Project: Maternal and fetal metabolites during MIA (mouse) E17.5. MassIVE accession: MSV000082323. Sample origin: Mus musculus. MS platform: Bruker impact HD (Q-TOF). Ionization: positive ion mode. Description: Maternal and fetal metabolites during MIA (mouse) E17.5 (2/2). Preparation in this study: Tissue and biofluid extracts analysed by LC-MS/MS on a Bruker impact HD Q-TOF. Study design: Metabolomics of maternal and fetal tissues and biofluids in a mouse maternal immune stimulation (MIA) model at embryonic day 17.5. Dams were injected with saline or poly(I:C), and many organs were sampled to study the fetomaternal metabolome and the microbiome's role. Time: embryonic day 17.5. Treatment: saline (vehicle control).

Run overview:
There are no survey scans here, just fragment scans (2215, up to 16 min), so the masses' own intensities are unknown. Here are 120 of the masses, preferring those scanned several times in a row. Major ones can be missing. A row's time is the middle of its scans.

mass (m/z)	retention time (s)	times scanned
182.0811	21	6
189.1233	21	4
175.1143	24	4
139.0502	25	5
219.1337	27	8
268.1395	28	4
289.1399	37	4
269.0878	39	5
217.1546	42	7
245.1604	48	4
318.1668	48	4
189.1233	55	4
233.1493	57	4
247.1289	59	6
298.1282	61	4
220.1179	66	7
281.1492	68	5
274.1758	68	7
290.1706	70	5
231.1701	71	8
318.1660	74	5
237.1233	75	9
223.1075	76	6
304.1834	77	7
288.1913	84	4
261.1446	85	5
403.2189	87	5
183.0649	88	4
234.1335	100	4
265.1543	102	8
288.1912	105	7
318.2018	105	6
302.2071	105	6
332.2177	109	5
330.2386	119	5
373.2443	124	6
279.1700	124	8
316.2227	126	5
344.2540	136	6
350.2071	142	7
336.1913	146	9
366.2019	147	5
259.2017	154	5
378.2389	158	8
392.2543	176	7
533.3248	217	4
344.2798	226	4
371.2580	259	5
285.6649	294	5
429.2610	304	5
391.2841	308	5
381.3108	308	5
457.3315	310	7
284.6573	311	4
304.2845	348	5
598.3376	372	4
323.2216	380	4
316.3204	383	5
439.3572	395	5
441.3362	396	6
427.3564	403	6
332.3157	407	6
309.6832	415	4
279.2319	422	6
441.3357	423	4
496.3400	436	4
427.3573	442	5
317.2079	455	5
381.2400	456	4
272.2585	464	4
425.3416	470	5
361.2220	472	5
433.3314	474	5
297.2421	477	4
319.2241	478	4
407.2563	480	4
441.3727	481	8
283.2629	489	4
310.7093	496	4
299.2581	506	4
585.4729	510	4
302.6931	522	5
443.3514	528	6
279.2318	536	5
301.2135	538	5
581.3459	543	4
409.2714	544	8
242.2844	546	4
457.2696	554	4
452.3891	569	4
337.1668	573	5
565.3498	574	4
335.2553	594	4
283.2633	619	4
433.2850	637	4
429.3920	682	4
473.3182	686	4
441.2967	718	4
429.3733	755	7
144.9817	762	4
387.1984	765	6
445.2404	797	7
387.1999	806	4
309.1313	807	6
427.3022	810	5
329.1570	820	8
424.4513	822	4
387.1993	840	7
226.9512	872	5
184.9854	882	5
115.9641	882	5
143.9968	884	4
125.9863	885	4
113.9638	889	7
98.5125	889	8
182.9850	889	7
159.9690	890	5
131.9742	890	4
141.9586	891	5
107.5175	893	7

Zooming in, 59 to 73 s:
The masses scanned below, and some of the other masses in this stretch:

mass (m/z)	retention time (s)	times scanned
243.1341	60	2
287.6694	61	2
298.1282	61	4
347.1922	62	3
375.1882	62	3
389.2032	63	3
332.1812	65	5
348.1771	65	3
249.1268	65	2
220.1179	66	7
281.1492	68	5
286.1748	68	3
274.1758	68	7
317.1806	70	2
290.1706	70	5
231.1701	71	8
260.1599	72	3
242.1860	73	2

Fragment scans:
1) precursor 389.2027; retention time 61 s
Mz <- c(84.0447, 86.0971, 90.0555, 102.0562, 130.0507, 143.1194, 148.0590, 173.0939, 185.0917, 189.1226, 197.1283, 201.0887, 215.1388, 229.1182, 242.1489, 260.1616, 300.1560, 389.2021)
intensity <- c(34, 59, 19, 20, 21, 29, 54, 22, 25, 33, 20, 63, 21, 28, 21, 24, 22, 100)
Assigned ions: 229.1182 C10H17N2O4+, 189.1226 C8H17N2O3+, 86.0971 C5H12N+, 84.0447 C4H6NO+. Ion formula probably C16H29N4O7+. (p = 0.59)

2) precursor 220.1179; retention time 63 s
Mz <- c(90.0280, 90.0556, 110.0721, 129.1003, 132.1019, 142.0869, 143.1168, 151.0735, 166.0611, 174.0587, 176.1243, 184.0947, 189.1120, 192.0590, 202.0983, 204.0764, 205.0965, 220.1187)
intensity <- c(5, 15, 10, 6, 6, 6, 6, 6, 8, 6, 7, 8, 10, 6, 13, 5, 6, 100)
Peaks explained: 142.0869 C7H12NO2+, 132.1019 C6H14NO2+, 90.0556 C3H8NO2+. Ion formula probably C9H18NO5+.

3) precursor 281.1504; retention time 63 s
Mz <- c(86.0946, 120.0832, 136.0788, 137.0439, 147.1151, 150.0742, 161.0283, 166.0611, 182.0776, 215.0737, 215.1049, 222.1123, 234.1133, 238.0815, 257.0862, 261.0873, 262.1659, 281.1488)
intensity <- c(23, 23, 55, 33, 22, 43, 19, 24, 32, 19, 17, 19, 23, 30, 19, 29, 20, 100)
Ion formula probably C14H21N2O4+. A better scan would help confirm this. Some main peaks are unassigned, so the spectrum may be mixed.

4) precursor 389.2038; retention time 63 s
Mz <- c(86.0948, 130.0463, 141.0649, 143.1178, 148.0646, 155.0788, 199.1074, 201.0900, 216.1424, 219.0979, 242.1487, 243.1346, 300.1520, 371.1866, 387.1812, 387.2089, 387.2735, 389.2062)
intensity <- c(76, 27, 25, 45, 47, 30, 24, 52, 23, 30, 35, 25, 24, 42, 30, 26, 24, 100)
Small ions: 143.1178 C7H15N2O+.

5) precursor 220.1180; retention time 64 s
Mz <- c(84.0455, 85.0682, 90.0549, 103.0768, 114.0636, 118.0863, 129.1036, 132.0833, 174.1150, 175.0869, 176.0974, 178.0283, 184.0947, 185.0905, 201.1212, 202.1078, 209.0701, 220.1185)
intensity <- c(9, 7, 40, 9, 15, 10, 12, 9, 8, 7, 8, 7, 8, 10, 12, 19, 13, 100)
Assigned product ions: 202.1078 C9H16NO4+, 90.0549 C3H8NO2+. Tentatively pantothenic acid, CC(C)(CO)C(O)C(=O)NCCC(=O)O (C9H17NO5, [M+H]+).

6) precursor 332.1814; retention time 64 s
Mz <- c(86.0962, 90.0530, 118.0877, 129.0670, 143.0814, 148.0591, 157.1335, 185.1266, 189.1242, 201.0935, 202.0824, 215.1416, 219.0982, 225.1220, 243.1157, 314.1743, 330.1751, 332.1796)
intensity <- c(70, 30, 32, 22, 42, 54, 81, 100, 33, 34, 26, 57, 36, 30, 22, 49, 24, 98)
Assigned product ions: 219.0982 C8H15N2O5+, 157.1335 C8H17N2O+, 143.0814 C6H11N2O2+, 86.0962 C5H12N+. Ion formula probably C14H26N3O6+.

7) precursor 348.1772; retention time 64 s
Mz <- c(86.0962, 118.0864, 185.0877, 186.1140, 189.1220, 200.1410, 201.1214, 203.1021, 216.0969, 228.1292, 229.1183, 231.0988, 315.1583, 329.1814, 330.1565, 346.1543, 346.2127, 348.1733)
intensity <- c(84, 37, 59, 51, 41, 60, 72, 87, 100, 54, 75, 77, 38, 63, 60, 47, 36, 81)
Small ions: 118.0864 C5H12NO2+, 86.0962 C5H12N+.

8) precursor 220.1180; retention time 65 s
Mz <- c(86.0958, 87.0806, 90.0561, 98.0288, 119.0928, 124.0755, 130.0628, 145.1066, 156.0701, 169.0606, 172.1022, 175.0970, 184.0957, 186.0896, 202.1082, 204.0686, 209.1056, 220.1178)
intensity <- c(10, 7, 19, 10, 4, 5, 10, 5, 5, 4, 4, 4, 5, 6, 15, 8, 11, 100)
Peaks explained: 202.1082 C9H16NO4+, 86.0958 C5H12N+. Ion formula probably C9H18NO5+.

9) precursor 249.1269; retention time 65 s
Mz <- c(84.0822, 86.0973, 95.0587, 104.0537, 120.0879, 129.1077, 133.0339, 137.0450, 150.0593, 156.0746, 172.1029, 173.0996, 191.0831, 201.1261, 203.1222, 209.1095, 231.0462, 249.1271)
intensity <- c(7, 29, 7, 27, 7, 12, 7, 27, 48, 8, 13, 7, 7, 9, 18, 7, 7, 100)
Mass differences fit CH2O2 to 203.1222.

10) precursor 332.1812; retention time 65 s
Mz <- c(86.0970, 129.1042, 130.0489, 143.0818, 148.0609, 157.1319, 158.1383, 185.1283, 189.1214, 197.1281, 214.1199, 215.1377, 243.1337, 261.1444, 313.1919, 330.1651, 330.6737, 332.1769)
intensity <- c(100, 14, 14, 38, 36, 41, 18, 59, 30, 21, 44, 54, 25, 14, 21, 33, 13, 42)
Ion formula probably C14H26N3O6+. (p = 0.83)

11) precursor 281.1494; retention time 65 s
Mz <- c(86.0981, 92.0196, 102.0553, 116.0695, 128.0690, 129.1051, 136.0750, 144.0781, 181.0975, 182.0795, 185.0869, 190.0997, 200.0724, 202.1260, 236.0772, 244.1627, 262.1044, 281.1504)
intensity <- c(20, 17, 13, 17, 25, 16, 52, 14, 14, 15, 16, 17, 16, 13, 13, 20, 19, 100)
The ion is C14H21N2O4+. A better scan would help confirm this.

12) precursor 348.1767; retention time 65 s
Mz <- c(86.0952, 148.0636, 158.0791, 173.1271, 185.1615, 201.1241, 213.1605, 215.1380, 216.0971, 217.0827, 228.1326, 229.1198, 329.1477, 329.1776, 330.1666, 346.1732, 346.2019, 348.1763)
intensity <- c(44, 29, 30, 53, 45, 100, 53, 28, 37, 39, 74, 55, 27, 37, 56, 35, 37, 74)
Mass differences fit H2O to 330.1666.

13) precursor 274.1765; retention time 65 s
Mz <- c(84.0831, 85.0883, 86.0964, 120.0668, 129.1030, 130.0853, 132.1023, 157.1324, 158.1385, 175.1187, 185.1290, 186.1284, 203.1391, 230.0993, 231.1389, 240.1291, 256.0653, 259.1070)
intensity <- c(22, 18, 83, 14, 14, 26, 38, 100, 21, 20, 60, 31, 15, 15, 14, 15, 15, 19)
Assigned ions: 203.1391 C9H19N2O3+, 185.1290 C9H17N2O2+, 132.1023 C6H14NO2+, 130.0853 C6H12NO2+, 129.1030 C6H13N2O+, 86.0964 C5H12N+. C12H24N3O4+; most likely C12H23N3O4 as [M+H]+. No structure assigned.

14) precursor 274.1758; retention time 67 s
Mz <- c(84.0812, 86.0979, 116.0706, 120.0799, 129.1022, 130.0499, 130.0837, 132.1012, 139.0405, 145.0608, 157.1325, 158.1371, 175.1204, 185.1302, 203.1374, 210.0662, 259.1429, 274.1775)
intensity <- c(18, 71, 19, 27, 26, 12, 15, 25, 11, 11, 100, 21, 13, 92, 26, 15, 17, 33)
Fragment formulas: 157.1325 C8H17N2O+, 129.1022 C6H13N2O+, 120.0799 C8H10N+. C12H24N3O4+; most likely C12H23N3O4 as [M+H]+. No structure assigned.

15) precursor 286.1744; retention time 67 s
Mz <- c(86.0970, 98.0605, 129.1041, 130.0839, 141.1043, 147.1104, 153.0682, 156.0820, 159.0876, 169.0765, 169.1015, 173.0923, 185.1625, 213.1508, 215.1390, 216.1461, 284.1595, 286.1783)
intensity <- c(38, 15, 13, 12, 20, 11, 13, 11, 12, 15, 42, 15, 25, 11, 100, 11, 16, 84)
Small ions: 173.0923 C7H13N2O3+, 86.0970 C5H12N+.

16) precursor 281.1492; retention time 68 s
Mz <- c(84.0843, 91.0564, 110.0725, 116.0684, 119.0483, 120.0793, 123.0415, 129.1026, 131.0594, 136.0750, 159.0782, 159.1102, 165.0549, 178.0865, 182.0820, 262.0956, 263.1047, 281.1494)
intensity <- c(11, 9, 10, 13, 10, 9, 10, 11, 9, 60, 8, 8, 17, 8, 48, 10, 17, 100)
Assigned product ions: 182.0820 C9H12NO3+, 165.0549 C9H9O3+, 136.0750 C8H10NO+, 131.0594 C8H7N2+, 129.1026 C6H13N2O+, 119.0483 C8H7O+. Ion formula probably C14H21N2O4+. (p = 0.59). Likely class: Carboxylic acids and derivatives.
Possible structures for C14H20N2O4 [M+H]+ (probability): 2-(5-aminopentanoylamino)-3-(4-hydroxyphenyl)propanoic acid, NCCCCC(=O)NC(Cc1ccc(O)cc1)C(=O)O, p=14% | 2-(3-aminopentanoylamino)-3-(4-hydroxyphenyl)propanoic acid, CCC(N)CC(=O)NC(Cc1ccc(O)cc1)C(=O)O, p=7% | Val-Tyr, CC(C)C(N)C(=O)NC(Cc1ccc(O)cc1)C(=O)O, p=5% | CCNCCC(=O)NC(Cc1ccc(O)cc1)C(=O)O, p=5% | CCCC(N)C(=O)NC(Cc1ccc(O)cc1)C(=O)O, p=5% | not listed, p=64%

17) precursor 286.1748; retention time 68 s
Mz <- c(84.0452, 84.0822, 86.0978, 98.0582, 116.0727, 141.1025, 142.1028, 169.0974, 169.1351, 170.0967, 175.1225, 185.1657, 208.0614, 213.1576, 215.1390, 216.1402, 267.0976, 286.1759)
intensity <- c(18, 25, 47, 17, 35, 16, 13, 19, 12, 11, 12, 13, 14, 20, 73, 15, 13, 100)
Small ions: 169.0974 C8H13N2O2+, 141.1025 C7H13N2O+.

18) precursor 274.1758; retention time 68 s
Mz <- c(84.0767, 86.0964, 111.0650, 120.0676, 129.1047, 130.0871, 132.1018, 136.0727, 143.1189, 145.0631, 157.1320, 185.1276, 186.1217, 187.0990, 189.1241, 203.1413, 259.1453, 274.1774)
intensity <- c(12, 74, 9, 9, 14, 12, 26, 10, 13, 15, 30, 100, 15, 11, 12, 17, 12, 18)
Ion formula probably C12H24N3O4+. A better scan would help confirm this. (p = 0.81).
Possible structures for C12H23N3O4 [M+H]+ (probability): Ala-Ala-Ile, CCC(C)C(NC(=O)C(C)NC(=O)C(C)N)C(=O)O, p=6% | Ala-Ile-Ala, CCC(C)C(NC(=O)C(C)N)C(=O)NC(C)C(=O)O, p=4% | Ile-Ala-Ala, CCC(C)C(N)C(=O)NC(C)C(=O)NC(C)C(=O)O, p=4% | not listed, p=86%

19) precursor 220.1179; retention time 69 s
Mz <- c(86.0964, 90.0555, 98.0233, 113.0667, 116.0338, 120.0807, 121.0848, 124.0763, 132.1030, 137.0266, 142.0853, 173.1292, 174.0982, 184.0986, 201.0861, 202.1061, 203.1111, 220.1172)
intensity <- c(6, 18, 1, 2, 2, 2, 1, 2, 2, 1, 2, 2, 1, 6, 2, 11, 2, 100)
Tentatively pantothenic acid, CC(C)(CO)C(O)C(=O)NCCC(=O)O (C9H17NO5, [M+H]+). A better scan would help confirm this. (p = 0.54).
Possible structures for C9H17NO5 [M+H]+ (probability): pantothenic acid, CC(C)(CO)C(O)C(=O)NCCC(=O)O, p=54% | Hyacinthacine c4, CC1C(O)C(O)C2C(O)C(O)C(CO)N12, p=6% | 3-[(2,4-dihydroxy-4-methylpentanoyl)amino]propanoic acid, CC(C)(O)CC(O)C(=O)NCCC(=O)O, p=3% | not listed, p=37%

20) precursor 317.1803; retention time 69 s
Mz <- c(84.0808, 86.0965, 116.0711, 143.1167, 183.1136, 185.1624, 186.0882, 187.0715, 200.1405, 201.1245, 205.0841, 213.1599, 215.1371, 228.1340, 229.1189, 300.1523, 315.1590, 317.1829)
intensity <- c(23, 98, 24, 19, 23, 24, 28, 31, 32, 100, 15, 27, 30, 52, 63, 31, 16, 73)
Small ions: 116.0711 C5H10NO2+, 86.0965 C5H12N+, 84.0808 C5H10N+.

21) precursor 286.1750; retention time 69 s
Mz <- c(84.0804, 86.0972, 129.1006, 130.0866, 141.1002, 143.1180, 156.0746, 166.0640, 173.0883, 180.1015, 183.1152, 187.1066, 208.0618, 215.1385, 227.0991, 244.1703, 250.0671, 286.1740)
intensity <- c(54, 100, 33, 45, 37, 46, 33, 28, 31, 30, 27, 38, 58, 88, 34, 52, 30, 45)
Small ions: 143.1180 C7H15N2O+, 130.0866 C6H12NO2+, 84.0804 C5H10N+.

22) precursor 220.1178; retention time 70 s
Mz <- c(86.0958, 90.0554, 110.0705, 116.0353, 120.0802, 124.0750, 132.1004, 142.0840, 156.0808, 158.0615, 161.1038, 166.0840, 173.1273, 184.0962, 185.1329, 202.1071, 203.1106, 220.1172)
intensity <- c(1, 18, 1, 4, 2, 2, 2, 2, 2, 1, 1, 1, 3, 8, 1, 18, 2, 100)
Peaks explained: 202.1071 C9H16NO4+, 184.0962 C9H14NO3+, 124.0750 C7H10NO+, 120.0802 C8H10N+, 90.0554 C3H8NO2+, 86.0958 C5H12N+. Likely pantothenic acid, CC(C)(CO)C(O)C(=O)NCCC(=O)O (C9H17NO5, [M+H]+). (p = 0.89). Likely class: Organooxygen compounds.
Possible structures for C9H17NO5 [M+H]+ (probability): pantothenic acid, CC(C)(CO)C(O)C(=O)NCCC(=O)O, p=89% | not listed, p=11%

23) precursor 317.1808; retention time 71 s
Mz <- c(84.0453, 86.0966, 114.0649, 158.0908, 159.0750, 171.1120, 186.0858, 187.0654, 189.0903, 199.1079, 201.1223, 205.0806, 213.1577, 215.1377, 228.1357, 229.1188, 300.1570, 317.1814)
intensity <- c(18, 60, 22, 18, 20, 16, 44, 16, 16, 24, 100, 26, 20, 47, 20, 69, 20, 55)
Ion formula probably C13H25N4O5+. The call may need more than this one scan. (p = 0.58).
Possible structures for C13H24N4O5 [M+H]+ (probability): Gln-Ala-Val, CC(NC(=O)C(N)CCC(N)=O)C(=O)NC(C(=O)O)C(C)C, p=30% | not listed, p=70%

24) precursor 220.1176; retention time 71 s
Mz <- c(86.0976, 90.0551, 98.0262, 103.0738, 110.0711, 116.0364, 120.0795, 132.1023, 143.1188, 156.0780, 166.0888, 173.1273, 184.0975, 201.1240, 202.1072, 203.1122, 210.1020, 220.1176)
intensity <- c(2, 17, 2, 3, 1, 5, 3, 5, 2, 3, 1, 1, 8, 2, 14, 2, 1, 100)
Likely pantothenic acid, CC(C)(CO)C(O)C(=O)NCCC(=O)O (C9H17NO5, [M+H]+). (p = 0.86). Likely class: Organooxygen compounds. A better scan would help confirm this.
Possible structures for C9H17NO5 [M+H]+ (probability): pantothenic acid, CC(C)(CO)C(O)C(=O)NCCC(=O)O, p=86% | not listed, p=14%

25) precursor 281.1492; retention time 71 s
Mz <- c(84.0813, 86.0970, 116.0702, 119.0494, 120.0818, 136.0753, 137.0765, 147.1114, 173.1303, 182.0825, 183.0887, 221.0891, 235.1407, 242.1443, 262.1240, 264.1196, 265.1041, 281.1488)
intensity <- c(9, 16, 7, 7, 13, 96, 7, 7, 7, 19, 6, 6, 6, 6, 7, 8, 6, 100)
Fragment formulas: 136.0753 C8H10NO+, 119.0494 C8H7O+, 116.0702 C5H10NO2+, 86.0970 C5H12N+, 84.0813 C5H10N+. Tentatively Tyrosyl-Valine, CC(C)C(NC(=O)C(N)Cc1ccc(O)cc1)C(=O)O or a related isomer (C14H20N2O4, [M+H]+). (p = 0.58). Likely class: Carboxylic acids and derivatives.
Possible structures for C14H20N2O4 [M+H]+ (probability): Tyrosyl-Valine, CC(C)C(NC(=O)C(N)Cc1ccc(O)cc1)C(=O)O, p=20% | Val-Tyr, CC(C)C(N)C(=O)NC(Cc1ccc(O)cc1)C(=O)O, p=3% | not listed, p=77%

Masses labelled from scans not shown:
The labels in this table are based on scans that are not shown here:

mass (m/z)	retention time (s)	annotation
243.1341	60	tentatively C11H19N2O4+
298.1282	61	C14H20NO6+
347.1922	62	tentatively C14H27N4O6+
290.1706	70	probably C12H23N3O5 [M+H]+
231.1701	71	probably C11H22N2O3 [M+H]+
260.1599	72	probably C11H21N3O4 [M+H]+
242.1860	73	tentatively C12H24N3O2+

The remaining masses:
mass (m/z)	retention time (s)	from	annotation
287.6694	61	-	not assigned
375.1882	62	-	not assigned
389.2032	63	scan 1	tentatively C16H29N4O7+
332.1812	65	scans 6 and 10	tentatively C14H26N3O6+
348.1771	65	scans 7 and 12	not assigned
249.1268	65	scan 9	not assigned
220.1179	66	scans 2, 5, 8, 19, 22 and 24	likely pantothenic acid, C9H17NO5 [M+H]+
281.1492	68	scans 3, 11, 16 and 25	tentatively Tyrosyl-Valine or an isomer, C14H20N2O4 [M+H]+
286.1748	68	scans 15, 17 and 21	not assigned
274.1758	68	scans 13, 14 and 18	probably C12H23N3O4 [M+H]+
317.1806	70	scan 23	tentatively C13H25N4O5+